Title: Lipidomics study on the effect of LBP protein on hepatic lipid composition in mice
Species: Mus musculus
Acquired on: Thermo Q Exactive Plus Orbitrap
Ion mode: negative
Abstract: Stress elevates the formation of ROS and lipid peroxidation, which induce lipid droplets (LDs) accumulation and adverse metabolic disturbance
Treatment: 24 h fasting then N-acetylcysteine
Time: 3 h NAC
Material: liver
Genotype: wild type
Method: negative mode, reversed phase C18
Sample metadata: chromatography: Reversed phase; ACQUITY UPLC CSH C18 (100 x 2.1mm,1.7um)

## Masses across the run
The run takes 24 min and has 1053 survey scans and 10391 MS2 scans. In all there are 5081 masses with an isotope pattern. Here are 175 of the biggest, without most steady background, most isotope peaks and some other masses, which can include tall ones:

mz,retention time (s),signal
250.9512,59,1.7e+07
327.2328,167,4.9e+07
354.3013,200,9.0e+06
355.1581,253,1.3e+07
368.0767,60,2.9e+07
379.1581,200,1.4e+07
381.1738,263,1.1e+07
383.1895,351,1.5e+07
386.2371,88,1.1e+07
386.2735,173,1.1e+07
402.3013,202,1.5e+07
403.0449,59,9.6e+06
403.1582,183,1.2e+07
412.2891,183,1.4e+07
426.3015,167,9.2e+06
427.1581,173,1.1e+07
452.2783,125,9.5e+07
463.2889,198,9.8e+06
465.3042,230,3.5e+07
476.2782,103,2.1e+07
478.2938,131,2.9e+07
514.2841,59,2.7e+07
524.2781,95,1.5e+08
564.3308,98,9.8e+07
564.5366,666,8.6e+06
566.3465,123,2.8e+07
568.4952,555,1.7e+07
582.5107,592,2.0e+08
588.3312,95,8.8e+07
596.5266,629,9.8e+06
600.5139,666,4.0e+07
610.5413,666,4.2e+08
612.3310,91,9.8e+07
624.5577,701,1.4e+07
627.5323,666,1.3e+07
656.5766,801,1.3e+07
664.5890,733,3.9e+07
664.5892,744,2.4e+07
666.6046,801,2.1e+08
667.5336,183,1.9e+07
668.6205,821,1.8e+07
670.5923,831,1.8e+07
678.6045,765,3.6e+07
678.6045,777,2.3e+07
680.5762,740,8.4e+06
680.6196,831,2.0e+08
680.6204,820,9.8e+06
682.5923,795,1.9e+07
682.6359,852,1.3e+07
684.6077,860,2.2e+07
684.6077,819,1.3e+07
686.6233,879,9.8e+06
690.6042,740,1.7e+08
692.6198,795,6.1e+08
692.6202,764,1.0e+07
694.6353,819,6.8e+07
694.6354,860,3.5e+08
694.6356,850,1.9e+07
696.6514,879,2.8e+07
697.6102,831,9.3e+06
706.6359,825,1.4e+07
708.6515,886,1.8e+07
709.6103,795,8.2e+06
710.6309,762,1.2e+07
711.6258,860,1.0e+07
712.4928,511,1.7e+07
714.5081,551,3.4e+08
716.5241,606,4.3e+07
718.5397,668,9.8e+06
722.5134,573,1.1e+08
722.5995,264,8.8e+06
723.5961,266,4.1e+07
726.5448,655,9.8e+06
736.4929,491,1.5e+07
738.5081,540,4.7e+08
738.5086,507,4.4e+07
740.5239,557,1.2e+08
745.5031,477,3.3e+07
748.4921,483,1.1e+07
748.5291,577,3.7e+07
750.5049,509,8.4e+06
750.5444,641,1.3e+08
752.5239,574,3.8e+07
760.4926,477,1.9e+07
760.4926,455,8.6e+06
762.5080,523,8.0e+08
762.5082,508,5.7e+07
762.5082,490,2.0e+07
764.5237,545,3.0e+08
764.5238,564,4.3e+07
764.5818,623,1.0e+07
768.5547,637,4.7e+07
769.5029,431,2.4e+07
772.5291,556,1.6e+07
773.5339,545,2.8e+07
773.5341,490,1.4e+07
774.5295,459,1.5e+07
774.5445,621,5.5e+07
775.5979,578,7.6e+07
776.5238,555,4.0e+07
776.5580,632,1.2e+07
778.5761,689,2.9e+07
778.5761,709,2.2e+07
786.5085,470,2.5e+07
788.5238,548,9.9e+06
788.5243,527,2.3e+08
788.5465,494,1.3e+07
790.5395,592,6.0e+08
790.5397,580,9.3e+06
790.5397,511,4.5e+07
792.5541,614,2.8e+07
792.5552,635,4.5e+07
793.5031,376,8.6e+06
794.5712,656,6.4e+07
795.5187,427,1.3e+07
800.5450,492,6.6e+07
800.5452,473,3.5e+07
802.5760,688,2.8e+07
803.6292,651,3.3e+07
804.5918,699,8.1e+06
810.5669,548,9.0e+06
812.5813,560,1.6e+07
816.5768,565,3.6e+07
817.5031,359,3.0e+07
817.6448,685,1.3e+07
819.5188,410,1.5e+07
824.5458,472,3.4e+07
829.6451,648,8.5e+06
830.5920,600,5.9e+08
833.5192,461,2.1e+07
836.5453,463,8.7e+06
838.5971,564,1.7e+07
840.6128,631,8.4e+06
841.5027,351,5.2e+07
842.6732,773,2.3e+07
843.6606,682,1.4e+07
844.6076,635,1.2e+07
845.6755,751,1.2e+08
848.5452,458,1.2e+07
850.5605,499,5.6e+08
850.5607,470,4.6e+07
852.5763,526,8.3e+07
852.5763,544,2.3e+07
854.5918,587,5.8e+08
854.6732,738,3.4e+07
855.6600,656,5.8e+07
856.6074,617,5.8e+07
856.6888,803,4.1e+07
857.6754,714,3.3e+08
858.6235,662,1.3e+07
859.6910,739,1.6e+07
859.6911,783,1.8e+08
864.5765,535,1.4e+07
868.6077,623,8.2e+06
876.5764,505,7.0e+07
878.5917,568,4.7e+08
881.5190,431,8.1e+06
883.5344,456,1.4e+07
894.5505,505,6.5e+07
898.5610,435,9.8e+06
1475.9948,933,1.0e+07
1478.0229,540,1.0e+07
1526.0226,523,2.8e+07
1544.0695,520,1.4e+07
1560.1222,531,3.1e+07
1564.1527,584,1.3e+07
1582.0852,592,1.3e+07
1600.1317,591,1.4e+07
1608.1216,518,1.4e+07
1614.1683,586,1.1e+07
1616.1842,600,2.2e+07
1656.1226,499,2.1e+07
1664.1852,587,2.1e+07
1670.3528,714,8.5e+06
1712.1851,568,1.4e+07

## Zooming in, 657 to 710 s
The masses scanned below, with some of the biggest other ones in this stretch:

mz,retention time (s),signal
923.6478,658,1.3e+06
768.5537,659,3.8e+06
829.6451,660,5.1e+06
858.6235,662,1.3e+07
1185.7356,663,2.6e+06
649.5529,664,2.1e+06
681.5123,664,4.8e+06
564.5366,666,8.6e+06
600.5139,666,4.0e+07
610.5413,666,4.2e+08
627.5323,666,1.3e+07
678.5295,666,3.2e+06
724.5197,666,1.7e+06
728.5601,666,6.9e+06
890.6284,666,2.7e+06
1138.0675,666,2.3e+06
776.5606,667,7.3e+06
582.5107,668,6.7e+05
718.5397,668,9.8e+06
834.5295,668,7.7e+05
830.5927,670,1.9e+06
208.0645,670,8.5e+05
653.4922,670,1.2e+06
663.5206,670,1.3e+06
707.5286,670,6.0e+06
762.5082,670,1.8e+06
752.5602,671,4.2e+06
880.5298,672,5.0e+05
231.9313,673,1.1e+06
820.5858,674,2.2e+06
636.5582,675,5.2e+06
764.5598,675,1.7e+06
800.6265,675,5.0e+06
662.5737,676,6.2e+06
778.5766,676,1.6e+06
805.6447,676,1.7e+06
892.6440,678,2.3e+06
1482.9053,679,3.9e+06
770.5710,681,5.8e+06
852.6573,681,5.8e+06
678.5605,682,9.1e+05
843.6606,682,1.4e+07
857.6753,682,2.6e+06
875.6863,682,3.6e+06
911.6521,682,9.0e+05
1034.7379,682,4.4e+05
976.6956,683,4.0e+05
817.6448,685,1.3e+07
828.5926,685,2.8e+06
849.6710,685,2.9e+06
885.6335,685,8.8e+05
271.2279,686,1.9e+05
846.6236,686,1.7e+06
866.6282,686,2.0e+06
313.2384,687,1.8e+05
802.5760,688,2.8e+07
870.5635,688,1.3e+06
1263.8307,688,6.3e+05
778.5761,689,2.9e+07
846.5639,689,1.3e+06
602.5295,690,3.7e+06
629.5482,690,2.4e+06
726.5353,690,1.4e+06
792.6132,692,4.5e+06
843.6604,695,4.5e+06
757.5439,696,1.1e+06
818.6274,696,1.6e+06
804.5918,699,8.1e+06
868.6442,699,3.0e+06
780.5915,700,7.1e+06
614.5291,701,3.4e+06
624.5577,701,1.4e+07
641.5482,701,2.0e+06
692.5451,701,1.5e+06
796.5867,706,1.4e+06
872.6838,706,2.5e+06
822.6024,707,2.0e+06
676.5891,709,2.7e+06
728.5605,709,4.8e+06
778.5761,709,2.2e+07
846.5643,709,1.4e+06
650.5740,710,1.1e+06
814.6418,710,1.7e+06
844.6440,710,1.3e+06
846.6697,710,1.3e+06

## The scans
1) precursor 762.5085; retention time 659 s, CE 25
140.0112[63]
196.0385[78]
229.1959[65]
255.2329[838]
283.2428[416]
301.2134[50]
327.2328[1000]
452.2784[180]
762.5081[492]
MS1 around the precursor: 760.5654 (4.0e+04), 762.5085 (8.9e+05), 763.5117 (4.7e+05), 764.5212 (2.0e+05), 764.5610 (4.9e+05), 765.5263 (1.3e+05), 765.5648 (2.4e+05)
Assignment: Level 3: PE 16:0_22:6 | C43H74NO8P | [M-H]-.
Fragment ions: 140.0112 C2H7NO4P-; 196.0385 C5H11NO5P-; 229.1959 C17H25-; 255.2329 C16H31O2-; 283.2428 C21H31-; 327.2328 C22H31O2-; 452.2784 C21H43NO7P-; 762.5081 C43H73NO8P- precursor

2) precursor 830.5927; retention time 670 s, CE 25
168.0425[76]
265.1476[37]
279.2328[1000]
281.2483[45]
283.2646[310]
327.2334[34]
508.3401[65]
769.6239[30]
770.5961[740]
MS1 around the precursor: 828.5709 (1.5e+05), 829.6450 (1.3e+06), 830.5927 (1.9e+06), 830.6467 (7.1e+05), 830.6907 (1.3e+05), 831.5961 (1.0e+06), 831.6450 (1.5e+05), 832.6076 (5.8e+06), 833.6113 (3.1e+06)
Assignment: A weak lead: PC 36:2, C44H84NO8P, [M+HCOO]-. (p = 0.52).
Fragment ions: 168.0425 C4H11NO4P-; 279.2328 C18H31O2-; 281.2483 C18H33O2-; 283.2646 C18H35O2-; 508.3401 C25H51NO7P-

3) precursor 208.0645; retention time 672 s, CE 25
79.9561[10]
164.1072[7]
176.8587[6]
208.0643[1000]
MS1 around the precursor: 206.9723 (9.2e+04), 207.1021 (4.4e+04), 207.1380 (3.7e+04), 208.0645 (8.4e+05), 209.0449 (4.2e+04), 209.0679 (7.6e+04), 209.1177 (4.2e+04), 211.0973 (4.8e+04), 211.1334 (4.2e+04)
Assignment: Tentative composition C7H14NO4S-. A better scan would help confirm this.

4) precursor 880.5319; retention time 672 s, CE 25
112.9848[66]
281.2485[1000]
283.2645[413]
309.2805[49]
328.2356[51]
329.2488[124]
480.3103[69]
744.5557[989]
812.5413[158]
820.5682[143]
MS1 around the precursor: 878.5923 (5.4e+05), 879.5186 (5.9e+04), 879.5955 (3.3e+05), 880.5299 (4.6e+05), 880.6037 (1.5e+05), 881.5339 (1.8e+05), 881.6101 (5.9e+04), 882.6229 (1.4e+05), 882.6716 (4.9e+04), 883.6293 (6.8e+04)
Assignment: Tentative composition C47H79NO12P-. Another ion of the same compound would help confirm this. (p = 0.62).
Fragment ions: 281.2485 C18H33O2-; 283.2645 C18H35O2-; 309.2805 C20H37O2-; 329.2488 C22H33O2-

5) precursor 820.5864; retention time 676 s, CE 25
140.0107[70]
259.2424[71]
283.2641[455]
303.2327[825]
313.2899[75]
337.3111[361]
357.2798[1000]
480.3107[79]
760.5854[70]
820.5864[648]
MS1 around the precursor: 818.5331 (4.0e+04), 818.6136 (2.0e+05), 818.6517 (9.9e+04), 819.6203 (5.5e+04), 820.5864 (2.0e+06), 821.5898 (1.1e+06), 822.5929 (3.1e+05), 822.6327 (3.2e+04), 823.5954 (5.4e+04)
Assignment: PE 42:5, C47H84NO8P, [M-H]-; phosphatidylethanolamine by its class-specific fragments.
Fragment ions: 259.2424 C19H31-; 283.2641 C18H35O2-; 303.2327 C20H31O2-; 313.2899 C23H37-; 337.3111 C22H41O2-; 357.2798 C24H37O2-; 820.5864 C47H83NO8P- precursor

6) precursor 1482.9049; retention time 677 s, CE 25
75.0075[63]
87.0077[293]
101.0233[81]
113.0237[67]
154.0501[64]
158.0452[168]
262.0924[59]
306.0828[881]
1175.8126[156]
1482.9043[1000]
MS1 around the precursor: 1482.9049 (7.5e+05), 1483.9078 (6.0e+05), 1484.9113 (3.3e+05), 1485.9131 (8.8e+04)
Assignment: Tentatively CCCCCCCCCCCCCC=CC(O)C(COC1OC(CO)C(OC2OC(CO)C(OC3OC(CO)C(O)C(O)C3NC(C)=O)C(OC3(C(=O)O)CC(O)C(NC(=O)CO)C(C(O)C(O)CO)O3)C2O)C(O)C1O)NC(=O)CCCCCCCCCCCCCCCCCCCCCCC or a related isomer (C73H133N3O27, [M-H]-). (p = 0.51).
Ranked candidates for C73H133N3O27 [M-H]-: CCCCCCCCCCCCCC=CC(O)C(COC1OC(CO)C(OC2OC(CO)C(OC3OC(CO)C(O)C(O)C3NC(C)=O)C(OC3(C(=O)O)CC(O)C(NC(=O)CO)C(C(O)C(O)CO)O3)C2O)C(O)C1O)NC(=O)CCCCCCCCCCCCCCCCCCCCCCC, p=18%; something else, p=82%
Fragment ions: 113.0237 C5H5O3-; 154.0501 C7H8NO3-; 158.0452 C6H8NO4-; 262.0924 C10H16NO7-; 306.0828 C11H16NO9-; 1175.8126 C62H115N2O18-; 1482.9043 C73H132N3O27- precursor

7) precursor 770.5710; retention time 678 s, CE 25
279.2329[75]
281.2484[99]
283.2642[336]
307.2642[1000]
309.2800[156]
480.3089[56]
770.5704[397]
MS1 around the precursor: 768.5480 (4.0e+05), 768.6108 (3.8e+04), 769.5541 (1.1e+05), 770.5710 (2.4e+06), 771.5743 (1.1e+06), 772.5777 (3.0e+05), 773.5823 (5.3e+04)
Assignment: [M-H]- of PE 18:0_20:2, C43H82NO8P (rule-based lipid annotation).
Fragment ions: 279.2329 C18H31O2-; 281.2484 C18H33O2-; 283.2642 C18H35O2-; 307.2642 C20H35O2-; 309.2800 C20H37O2-; 480.3089 C23H47NO7P-; 770.5704 C43H81NO8P- precursor

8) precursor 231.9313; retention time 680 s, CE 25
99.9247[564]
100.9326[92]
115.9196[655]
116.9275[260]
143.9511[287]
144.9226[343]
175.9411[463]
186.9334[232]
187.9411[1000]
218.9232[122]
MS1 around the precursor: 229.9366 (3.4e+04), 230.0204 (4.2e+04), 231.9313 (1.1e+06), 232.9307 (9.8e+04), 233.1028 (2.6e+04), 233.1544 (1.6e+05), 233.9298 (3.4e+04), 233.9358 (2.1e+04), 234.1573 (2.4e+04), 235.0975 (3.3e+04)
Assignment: Reads as inorganic or metal-containing ion. (p = 0.80)

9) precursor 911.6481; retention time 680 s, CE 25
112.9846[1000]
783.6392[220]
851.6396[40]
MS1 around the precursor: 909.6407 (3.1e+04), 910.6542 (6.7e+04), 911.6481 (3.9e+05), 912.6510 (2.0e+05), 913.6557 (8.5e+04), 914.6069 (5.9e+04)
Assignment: Tentative composition C48H93N2NaO10P-. Another ion of the same compound would help confirm this. (p = 0.51).
Fragment ions: 112.9846 C2H2NaO4-; 783.6392 C45H88N2O6P- (loss of C3H5NaO4)

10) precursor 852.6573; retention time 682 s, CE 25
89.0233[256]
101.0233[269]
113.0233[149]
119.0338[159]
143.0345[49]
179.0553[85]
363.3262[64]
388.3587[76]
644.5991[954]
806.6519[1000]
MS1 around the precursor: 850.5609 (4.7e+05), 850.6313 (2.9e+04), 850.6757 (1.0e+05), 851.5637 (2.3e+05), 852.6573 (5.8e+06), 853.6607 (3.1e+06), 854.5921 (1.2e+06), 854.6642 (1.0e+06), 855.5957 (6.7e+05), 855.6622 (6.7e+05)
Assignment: Ion formula C49H90NO10-; adduct and structure open. (p = 0.99). Class: Sphingolipids.
Fragment ions: 113.0233 C5H5O3-; 143.0345 C6H7O4-; 179.0553 C6H11O6-; 363.3262 C24H43O2-; 388.3587 C26H46NO-; 644.5991 C42H78NO3-; 806.6519 C48H88NO8- (loss of CH2O2)

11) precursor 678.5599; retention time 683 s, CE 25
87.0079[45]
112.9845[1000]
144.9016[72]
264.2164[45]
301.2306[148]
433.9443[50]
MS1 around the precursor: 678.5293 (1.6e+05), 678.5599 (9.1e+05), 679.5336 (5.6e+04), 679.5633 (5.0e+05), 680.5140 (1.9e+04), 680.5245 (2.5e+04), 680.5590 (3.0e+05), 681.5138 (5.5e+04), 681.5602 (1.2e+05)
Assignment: Reads as inorganic or metal-containing ion. (p = 0.80)

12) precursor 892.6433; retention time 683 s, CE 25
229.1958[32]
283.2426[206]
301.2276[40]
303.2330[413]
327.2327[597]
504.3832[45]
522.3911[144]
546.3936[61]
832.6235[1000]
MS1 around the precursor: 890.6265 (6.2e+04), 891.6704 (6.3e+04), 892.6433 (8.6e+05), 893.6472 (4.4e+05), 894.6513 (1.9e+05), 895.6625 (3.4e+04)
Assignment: Probably PC O-42:6, C50H90NO7P, as [M+HCOO]-. (p = 0.76).
Fragment ions: 283.2426 C21H31-; 303.2330 C20H31O2-; 327.2327 C22H31O2-; 504.3832 C27H55NO5P-; 522.3911 C27H57NO6P-; 546.3936 C29H57NO6P-; 832.6235 C49H87NO7P- (loss of C2H4O2)

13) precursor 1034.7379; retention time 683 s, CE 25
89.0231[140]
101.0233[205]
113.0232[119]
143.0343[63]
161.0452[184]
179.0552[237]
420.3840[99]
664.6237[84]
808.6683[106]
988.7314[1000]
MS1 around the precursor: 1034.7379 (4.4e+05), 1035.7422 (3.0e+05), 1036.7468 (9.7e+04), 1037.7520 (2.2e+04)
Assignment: Precursor loses CH2O2 to 988.7314. No confident formula. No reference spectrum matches.

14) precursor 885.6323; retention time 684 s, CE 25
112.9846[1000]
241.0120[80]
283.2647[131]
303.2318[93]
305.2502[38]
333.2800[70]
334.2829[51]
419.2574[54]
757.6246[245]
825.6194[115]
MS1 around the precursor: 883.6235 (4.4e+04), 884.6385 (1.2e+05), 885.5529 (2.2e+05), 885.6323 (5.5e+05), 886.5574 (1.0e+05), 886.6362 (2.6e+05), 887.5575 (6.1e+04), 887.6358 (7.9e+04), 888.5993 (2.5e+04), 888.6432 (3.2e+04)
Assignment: Tentative composition C46H91N2NaO10P-. Another ion of the same compound would help confirm this. (p = 0.52).
Fragment ions: 112.9846 C2H2NaO4-; 283.2647 C18H35O2-; 303.2318 C20H31O2-; 333.2800 C22H37O2-

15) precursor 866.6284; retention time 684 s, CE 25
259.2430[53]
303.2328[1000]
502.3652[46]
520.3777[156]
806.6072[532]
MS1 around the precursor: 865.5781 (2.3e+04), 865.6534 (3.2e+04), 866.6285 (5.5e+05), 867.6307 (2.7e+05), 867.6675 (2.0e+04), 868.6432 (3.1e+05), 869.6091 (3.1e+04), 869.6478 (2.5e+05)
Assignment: A weak lead: PC O-40:5, C48H88NO7P, [M+HCOO]-. (p = 0.58).
Fragment ions: 259.2430 C19H31-; 303.2328 C20H31O2-; 502.3652 C27H53NO5P-; 520.3777 C27H55NO6P-; 806.6072 C47H85NO7P- (loss of C2H4O2)

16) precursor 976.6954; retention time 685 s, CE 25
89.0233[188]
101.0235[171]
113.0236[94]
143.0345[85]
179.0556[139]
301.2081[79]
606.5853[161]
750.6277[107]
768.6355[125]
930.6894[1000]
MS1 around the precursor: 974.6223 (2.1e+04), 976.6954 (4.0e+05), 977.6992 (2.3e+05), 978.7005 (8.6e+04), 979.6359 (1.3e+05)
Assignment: Ion formula C52H98NO15-; adduct and structure open. (p = 0.97). Class: Sphingolipids.
Fragment ions: 101.0235 C4H5O3-; 113.0236 C5H5O3-; 143.0345 C6H7O4-; 179.0556 C6H11O6-; 768.6355 C45H86NO8-; 930.6894 C51H96NO13- (loss of CH2O2)

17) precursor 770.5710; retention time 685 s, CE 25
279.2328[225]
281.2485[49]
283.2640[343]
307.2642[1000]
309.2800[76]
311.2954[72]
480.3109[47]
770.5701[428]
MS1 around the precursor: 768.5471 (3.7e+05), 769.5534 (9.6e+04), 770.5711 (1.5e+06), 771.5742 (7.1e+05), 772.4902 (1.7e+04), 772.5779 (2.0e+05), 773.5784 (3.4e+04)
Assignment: phosphatidylethanolamine; PE 18:0_20:2; C43H82NO8P; [M-H]-.
Fragment ions: 279.2328 C18H31O2-; 281.2485 C18H33O2-; 283.2640 C18H35O2-; 307.2642 C20H35O2-; 309.2800 C20H37O2-; 311.2954 C20H39O2-; 770.5701 C43H81NO8P- precursor

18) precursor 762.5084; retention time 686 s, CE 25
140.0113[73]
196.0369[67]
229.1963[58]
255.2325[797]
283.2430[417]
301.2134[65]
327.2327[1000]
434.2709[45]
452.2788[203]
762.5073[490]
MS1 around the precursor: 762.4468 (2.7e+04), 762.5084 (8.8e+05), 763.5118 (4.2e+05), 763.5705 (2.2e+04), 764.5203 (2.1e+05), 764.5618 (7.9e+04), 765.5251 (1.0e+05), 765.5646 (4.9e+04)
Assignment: PE 16:0_22:6, C43H74NO8P, [M-H]-; phosphatidylethanolamine by its class-specific fragments.
Fragment ions: 140.0113 C2H7NO4P-; 196.0369 C5H11NO5P-; 229.1963 C17H25-; 255.2325 C16H31O2-; 283.2430 C21H31-; 327.2327 C22H31O2-; 452.2788 C21H43NO7P-; 762.5073 C43H73NO8P- precursor

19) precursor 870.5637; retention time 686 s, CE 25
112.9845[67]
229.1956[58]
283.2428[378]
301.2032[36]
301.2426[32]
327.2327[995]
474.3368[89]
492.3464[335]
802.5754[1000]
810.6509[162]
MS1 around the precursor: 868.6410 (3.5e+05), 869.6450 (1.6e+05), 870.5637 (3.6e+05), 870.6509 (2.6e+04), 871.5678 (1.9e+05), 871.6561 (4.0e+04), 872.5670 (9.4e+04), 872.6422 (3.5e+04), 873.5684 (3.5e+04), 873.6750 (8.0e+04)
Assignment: Probably PE O-42:7, C47H82NO7P, as [M-H+HCOONa]-. Another ion of the same compound would help confirm this. (p = 0.90).
Fragment ions: 229.1956 C17H25-; 283.2428 C21H31-; 327.2327 C22H31O2-; 474.3368 C32H44NO2-; 802.5754 C47H81NO7P- (loss of CHNaO2)

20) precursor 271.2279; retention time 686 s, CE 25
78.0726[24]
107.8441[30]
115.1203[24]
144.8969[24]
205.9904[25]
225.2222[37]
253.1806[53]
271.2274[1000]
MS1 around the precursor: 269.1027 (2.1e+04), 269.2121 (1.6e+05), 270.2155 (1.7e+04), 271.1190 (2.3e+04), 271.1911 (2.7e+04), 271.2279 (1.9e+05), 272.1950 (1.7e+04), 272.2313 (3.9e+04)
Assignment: Tentative composition C16H31O3-.

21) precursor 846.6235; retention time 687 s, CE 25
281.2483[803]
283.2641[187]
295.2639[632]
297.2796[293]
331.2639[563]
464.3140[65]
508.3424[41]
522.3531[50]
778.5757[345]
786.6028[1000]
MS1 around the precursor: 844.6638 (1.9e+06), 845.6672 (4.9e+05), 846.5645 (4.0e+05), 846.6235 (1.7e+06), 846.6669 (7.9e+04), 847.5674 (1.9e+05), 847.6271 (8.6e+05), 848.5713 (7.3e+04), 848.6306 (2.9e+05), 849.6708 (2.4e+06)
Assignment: [M+HCOO]- of PC 37:1, C45H88NO8P (rule-based lipid annotation).
Fragment ions: 281.2483 C18H33O2-; 283.2641 C18H35O2-; 295.2639 C19H35O2-; 297.2796 C19H37O2-; 331.2639 C22H35O2-; 464.3140 C23H47NO6P-; 778.5757 C45H81NO7P-; 786.6028 C44H85NO8P- (loss of C2H4O2)

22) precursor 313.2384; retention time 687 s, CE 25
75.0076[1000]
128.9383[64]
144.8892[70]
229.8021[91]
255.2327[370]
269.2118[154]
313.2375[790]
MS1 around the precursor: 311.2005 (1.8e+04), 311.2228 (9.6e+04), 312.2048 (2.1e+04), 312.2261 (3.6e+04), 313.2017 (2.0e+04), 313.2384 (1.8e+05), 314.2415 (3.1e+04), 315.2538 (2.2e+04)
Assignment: C18H33O4-; most likely C18H34O4 as [M-H]-. No structure assigned.

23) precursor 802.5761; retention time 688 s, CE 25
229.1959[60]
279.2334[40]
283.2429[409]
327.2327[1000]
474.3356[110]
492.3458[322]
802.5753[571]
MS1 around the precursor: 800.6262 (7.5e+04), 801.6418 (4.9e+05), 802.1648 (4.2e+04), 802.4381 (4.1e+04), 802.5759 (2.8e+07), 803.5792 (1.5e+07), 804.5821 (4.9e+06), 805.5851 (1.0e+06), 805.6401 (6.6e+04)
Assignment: Elutes with scan 19, and the two masses fit one molecule, C47H82NO7P, as [M-H+HCOONa]- there and [M-H]- here. So this ion is probably C47H81NO7P-.
Fragment ions: 229.1959 C17H25-; 279.2334 C18H31O2-; 283.2429 C21H31-; 327.2327 C22H31O2-; 474.3356 C25H49NO5P-; 492.3458 C25H51NO6P-; 802.5753 C47H81NO7P- precursor

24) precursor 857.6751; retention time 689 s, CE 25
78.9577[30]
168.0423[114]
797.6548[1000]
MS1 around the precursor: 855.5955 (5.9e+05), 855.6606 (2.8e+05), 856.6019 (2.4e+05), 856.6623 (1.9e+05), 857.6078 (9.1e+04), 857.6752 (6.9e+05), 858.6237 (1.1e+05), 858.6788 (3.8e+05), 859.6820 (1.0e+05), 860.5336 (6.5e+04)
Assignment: [M+HCOO]- of SM 42:2;O2, C47H93N2O6P (rule-based lipid annotation).
Fragment ions: 168.0423 C4H11NO4P-; 797.6548 C46H90N2O6P- (loss of C2H4O2)

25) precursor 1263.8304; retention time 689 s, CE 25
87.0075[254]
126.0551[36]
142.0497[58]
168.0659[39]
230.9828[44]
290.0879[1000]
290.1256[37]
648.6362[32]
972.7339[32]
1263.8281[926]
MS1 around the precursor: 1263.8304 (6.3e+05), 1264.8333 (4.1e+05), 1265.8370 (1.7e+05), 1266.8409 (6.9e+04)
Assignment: C65H119N2O21-; most likely C65H120N2O21 as [M-H]-. No structure assigned. (p = 0.90). Class: Sphingolipids.
Ranked candidates for C65H120N2O21 [M-H]-: GM3 d18:1/24:0, CCCCCCCCCCCCCC=CC(O)C(COC1OC(CO)C(OC2OC(CO)C(O)C(OC3(C(=O)O)CC(O)C(NC(C)=O)C(C(O)C(O)CO)O3)C2O)C(O)C1O)NC(=O)CCCCCCCCCCCCCCCCCCCCCCC, p=28%; GM3 d20:1/22:0, CCCCCCCCCCCCCCCC=CC(O)C(COC1OC(CO)C(OC2OC(CO)C(O)C(OC3(C(=O)O)CC(O)C(NC(C)=O)C(C(O)C(O)CO)O3)C2O)C(O)C1O)NC(=O)CCCCCCCCCCCCCCCCCCCCC, p=10%; something else, p=62%
Fragment ions: 290.0879 C11H16NO8-; 1263.8281 C65H119N2O21- precursor

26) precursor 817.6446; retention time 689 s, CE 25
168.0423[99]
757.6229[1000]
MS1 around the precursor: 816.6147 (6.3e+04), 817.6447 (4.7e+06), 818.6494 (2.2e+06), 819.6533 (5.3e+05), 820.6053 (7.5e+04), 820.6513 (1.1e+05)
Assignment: [M+HCOO]- of SM 39:1;O2, C44H89N2O6P. (p = 0.99).
Fragment ions: 168.0423 C4H11NO4P-; 757.6229 C43H86N2O6P- (loss of C2H4O2)

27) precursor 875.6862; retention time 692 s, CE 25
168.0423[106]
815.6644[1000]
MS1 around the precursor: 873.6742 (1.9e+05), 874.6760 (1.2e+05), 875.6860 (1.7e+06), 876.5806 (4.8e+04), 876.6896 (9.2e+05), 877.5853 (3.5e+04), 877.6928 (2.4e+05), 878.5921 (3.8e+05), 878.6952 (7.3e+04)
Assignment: Probably SM 42:1;O3, C47H95N2O7P, as [M+HCOO]-. (p = 0.85).
Fragment ions: 168.0423 C4H11NO4P-; 815.6644 C46H92N2O7P- (loss of C2H4O2)

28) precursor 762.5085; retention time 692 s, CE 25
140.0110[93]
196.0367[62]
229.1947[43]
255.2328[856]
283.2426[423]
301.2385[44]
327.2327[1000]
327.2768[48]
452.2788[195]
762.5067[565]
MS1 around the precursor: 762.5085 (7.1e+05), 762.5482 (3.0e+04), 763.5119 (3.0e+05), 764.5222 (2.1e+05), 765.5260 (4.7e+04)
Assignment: The fragments point to phosphatidylethanolamine: PE 16:0_22:6, C43H74NO8P, [M-H]-.
Fragment ions: 140.0110 C2H7NO4P-; 255.2328 C16H31O2-; 283.2426 C21H31-; 301.2385 C17H33O4-; 327.2327 C22H31O2-; 452.2788 C21H43NO7P-; 762.5067 C43H73NO8P- precursor

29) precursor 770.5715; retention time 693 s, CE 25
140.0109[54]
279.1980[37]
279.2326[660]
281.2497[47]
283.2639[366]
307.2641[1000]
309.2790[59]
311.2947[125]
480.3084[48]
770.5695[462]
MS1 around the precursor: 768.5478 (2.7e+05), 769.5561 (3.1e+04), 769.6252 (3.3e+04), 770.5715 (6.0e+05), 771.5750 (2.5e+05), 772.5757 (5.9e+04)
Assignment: phosphatidylethanolamine; PE 38:2; C43H82NO8P; [M-H]-.
Fragment ions: 140.0109 C2H7NO4P-; 279.2326 C18H31O2-; 283.2639 C18H35O2-; 307.2641 C20H35O2-; 309.2790 C20H37O2-; 311.2947 C20H39O2-; 480.3084 C23H47NO7P-; 770.5695 C43H81NO8P- precursor

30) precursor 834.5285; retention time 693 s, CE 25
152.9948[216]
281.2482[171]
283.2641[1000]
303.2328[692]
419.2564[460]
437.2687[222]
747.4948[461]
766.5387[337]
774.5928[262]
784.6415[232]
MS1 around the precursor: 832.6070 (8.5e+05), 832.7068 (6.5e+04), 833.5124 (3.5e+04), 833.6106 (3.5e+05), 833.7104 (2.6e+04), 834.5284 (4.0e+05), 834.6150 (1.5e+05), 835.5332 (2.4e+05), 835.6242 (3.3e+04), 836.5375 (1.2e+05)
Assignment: Lipid: PS 40:6 (C46H78NO10P, [M-H]-).
Fragment ions: 152.9948 C3H6O5P-; 281.2482 C18H33O2-; 283.2641 C18H35O2-; 303.2328 C20H31O2-; 419.2564 C21H40O6P-; 437.2687 C28H37O4-; 747.4948 C43H72O8P- (loss of C3H5NO2)

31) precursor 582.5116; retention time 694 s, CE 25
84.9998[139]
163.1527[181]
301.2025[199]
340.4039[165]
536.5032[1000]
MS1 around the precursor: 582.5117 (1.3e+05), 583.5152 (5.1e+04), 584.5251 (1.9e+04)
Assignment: Tentative composition C35H68NO5-. (p = 0.77). Class: Sphingolipids.
Fragment ions: 301.2025 C16H29O5-; 536.5032 C34H66NO3- (loss of CH2O2)

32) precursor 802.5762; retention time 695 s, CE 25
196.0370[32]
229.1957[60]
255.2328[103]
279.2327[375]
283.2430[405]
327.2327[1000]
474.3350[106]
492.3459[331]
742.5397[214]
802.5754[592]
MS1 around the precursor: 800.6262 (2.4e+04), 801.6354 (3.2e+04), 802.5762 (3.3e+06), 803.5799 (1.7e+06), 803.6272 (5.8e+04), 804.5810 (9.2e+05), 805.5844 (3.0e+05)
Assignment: Appears at about the same time as scan 19, and together they fit one molecule, C47H82NO7P, as [M-H+HCOONa]- there and [M-H]- here. So this ion is probably C47H81NO7P-.
Fragment ions: 229.1957 C17H25-; 255.2328 C16H31O2-; 279.2327 C18H31O2-; 283.2430 C21H31-; 327.2327 C22H31O2-; 474.3350 C25H49NO5P-; 492.3459 C25H51NO6P-; 802.5754 C47H81NO7P- precursor

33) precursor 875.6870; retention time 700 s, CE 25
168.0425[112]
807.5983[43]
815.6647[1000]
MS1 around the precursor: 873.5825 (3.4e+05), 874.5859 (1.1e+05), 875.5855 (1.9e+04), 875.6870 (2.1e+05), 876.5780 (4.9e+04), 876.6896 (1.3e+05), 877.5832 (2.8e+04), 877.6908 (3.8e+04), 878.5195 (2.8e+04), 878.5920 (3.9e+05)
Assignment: Probably SM 42:1;O3, C47H95N2O7P, as [M+HCOO]-. (p = 0.84).
Fragment ions: 168.0425 C4H11NO4P-; 815.6647 C46H92N2O7P- (loss of C2H4O2)

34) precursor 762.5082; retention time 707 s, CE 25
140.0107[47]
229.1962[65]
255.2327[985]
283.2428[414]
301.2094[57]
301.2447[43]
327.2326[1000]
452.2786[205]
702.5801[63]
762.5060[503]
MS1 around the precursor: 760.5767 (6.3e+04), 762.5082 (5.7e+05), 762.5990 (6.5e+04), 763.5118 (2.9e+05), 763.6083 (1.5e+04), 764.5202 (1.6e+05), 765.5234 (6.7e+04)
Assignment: Lipid: PE 16:0_22:6 (C43H74NO8P, [M-H]-).
Fragment ions: 140.0107 C2H7NO4P-; 229.1962 C17H25-; 255.2327 C16H31O2-; 283.2428 C21H31-; 327.2326 C22H31O2-; 452.2786 C21H43NO7P-; 762.5060 C43H73NO8P- precursor

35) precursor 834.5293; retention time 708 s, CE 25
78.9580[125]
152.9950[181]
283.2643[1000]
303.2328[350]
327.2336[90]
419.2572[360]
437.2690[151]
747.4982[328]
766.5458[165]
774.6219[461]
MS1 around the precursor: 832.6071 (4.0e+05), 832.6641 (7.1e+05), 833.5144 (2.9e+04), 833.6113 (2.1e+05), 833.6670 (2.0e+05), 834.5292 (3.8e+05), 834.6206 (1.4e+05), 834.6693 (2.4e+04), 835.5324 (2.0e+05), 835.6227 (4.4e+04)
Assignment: [M-H]- of PS 18:0_22:6, C46H78NO10P (rule-based lipid annotation).
Fragment ions: 152.9950 C3H6O5P-; 283.2643 C18H35O2-; 303.2328 C20H31O2-; 327.2336 C22H31O2-; 419.2572 C21H40O6P-; 437.2690 C28H37O4-; 747.4982 C43H72O8P- (loss of C3H5NO2)

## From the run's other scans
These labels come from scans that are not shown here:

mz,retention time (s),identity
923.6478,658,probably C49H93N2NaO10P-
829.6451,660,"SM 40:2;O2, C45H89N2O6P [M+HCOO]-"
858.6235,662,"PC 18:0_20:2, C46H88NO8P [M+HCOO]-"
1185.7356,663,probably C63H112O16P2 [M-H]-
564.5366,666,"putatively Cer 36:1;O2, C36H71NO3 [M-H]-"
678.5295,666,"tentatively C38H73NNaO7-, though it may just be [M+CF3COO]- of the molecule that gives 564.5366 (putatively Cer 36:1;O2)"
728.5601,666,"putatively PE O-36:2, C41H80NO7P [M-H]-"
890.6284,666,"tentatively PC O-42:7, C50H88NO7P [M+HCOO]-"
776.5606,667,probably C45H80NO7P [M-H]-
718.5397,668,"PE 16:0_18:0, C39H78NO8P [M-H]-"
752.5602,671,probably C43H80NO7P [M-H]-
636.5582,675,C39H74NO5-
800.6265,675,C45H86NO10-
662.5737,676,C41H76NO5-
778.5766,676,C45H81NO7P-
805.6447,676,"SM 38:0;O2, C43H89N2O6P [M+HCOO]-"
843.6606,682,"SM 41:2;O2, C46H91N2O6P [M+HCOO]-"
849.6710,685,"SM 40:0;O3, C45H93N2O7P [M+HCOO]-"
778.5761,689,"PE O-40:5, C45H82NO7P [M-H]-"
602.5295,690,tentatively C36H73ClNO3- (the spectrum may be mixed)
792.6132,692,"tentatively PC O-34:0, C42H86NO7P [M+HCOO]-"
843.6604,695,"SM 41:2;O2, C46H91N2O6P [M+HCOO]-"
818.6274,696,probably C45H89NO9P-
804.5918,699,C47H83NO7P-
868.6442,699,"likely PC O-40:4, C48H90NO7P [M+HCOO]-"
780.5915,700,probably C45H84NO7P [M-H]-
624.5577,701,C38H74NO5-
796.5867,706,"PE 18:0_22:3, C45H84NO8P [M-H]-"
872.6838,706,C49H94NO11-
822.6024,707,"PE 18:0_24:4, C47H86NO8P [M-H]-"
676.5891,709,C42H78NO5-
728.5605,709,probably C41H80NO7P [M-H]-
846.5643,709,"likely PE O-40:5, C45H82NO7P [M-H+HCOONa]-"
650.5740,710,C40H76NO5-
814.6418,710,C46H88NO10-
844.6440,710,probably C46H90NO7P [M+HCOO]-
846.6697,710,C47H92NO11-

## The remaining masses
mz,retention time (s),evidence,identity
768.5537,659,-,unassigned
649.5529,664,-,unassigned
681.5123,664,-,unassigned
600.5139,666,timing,probably [M+Cl]- of the molecule that gives 564.5366 (putatively Cer 36:1;O2)
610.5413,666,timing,probably [M+HCOO]- of the molecule that gives 564.5366 (putatively Cer 36:1;O2)
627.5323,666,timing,probably [M+NO3]- of the molecule that gives 564.5366 (putatively Cer 36:1;O2)
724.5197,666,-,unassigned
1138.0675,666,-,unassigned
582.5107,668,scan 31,tentatively C35H68NO5-
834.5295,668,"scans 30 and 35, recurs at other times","PS 40:6, C46H78NO10P [M-H]- (perhaps background, or a peak's tail)"
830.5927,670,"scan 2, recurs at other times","tentatively PC 36:2, C44H84NO8P [M+HCOO]- (perhaps background, or a peak's tail)"
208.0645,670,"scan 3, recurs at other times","tentatively C7H14NO4S- (perhaps background, or a peak's tail)"
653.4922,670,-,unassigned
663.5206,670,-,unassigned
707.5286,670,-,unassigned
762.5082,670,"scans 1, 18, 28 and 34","PE 16:0_22:6, C43H74NO8P [M-H]-"
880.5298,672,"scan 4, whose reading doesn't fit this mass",unassigned
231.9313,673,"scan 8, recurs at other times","probably an inorganic or metal-containing ion (perhaps background, or a peak's tail)"
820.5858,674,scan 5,"PE 42:5, C47H84NO8P [M-H]-"
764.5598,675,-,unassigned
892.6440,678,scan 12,"likely PC O-42:6, C50H90NO7P [M+HCOO]-"
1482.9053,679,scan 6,"tentatively CCCCCCCCCCCCCC=CC(O)C(COC1OC(CO)C(OC2OC(CO)C(OC3OC(CO)C(O)C(O)C3NC(C)=O)C(OC3(C(=O)O)CC(O)C(NC(=O)CO)C(C(O)C(O)CO)O3)C2O)C(O)C1O)NC(=O)CCCCCCCCCCCCCCCCCCCCCCC or an isomer, C73H133N3O27 [M-H]-"
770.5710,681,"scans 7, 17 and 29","PE 18:0_20:2, C43H82NO8P [M-H]-"
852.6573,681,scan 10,C49H90NO10-
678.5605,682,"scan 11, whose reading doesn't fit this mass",unassigned
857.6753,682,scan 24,"SM 42:2;O2, C47H93N2O6P [M+HCOO]-"
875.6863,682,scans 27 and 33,"likely SM 42:1;O3, C47H95N2O7P [M+HCOO]-"
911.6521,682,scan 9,tentatively C48H93N2NaO10P-
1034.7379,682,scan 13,unassigned
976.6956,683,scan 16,C52H98NO15-
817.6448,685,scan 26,"SM 39:1;O2, C44H89N2O6P [M+HCOO]-"
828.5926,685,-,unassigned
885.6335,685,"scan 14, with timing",probably [M+HCOO+HCOONa]- of the molecule that gives 817.6448 (SM 39:1;O2)
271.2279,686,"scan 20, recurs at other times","tentatively C16H31O3- (perhaps background, or a peak's tail)"
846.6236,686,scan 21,"PC 37:1, C45H88NO8P [M+HCOO]-"
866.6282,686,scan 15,"tentatively PC O-40:5, C48H88NO7P [M+HCOO]-"
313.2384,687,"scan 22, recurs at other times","probably C18H34O4 [M-H]- (perhaps background, or a peak's tail)"
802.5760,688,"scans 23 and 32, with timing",probably [M-H]- of the molecule that gives 870.5635 (likely PE O-42:7)
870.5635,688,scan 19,"likely PE O-42:7, C47H82NO7P [M-H+HCOONa]-"
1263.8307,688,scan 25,probably C65H120N2O21 [M-H]-
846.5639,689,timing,probably [M-H+HCOONa]- of the molecule that gives 778.5761 (PE O-40:5)
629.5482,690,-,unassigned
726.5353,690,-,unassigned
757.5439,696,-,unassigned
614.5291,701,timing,probably [M+Cl]- of the molecule that gives 624.5577 (C37H73NO3)
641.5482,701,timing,probably [M+NO3]- of the molecule that gives 624.5577 (C37H73NO3)
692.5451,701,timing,probably [M+HCOO+HCOONa]- of the molecule that gives 624.5577 (C37H73NO3)
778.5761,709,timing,probably [M-H]- of the molecule that gives 846.5643 (likely PE O-40:5)

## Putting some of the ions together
- At 666 s, 4 masses probably come from one molecule, putatively Cer 36:1;O2 (C36H71NO3): 564.5366 [M-H]-, 610.5413 [M+HCOO]-, 600.5139 [M+Cl]- and 627.5323 [M+NO3]-.
- At 685 s, 2 masses probably come from one molecule, SM 39:1;O2 (C44H89N2O6P): 817.6448 [M+HCOO]- and 885.6335 [M+HCOO+HCOONa]-.
- At 688 s, 2 masses probably come from one molecule, likely PE O-42:7 (C47H82NO7P): 870.5635 [M-H+HCOONa]- and 802.5760 [M-H]-.
- At 689 s, 2 masses probably come from one molecule, PE O-40:5 (C45H82NO7P): 778.5761 [M-H]- and 846.5639 [M-H+HCOONa]-.
- At 701 s, 4 masses probably come from one molecule, C37H73NO3: 624.5577 [M+HCOO]-, 614.5291 [M+Cl]-, 641.5482 [M+NO3]- and 692.5451 [M+HCOO+HCOONa]-.
- At 709 s, 2 masses probably come from one molecule, likely PE O-40:5 (C45H82NO7P): 846.5643 [M-H+HCOONa]- and 778.5761 [M-H]-.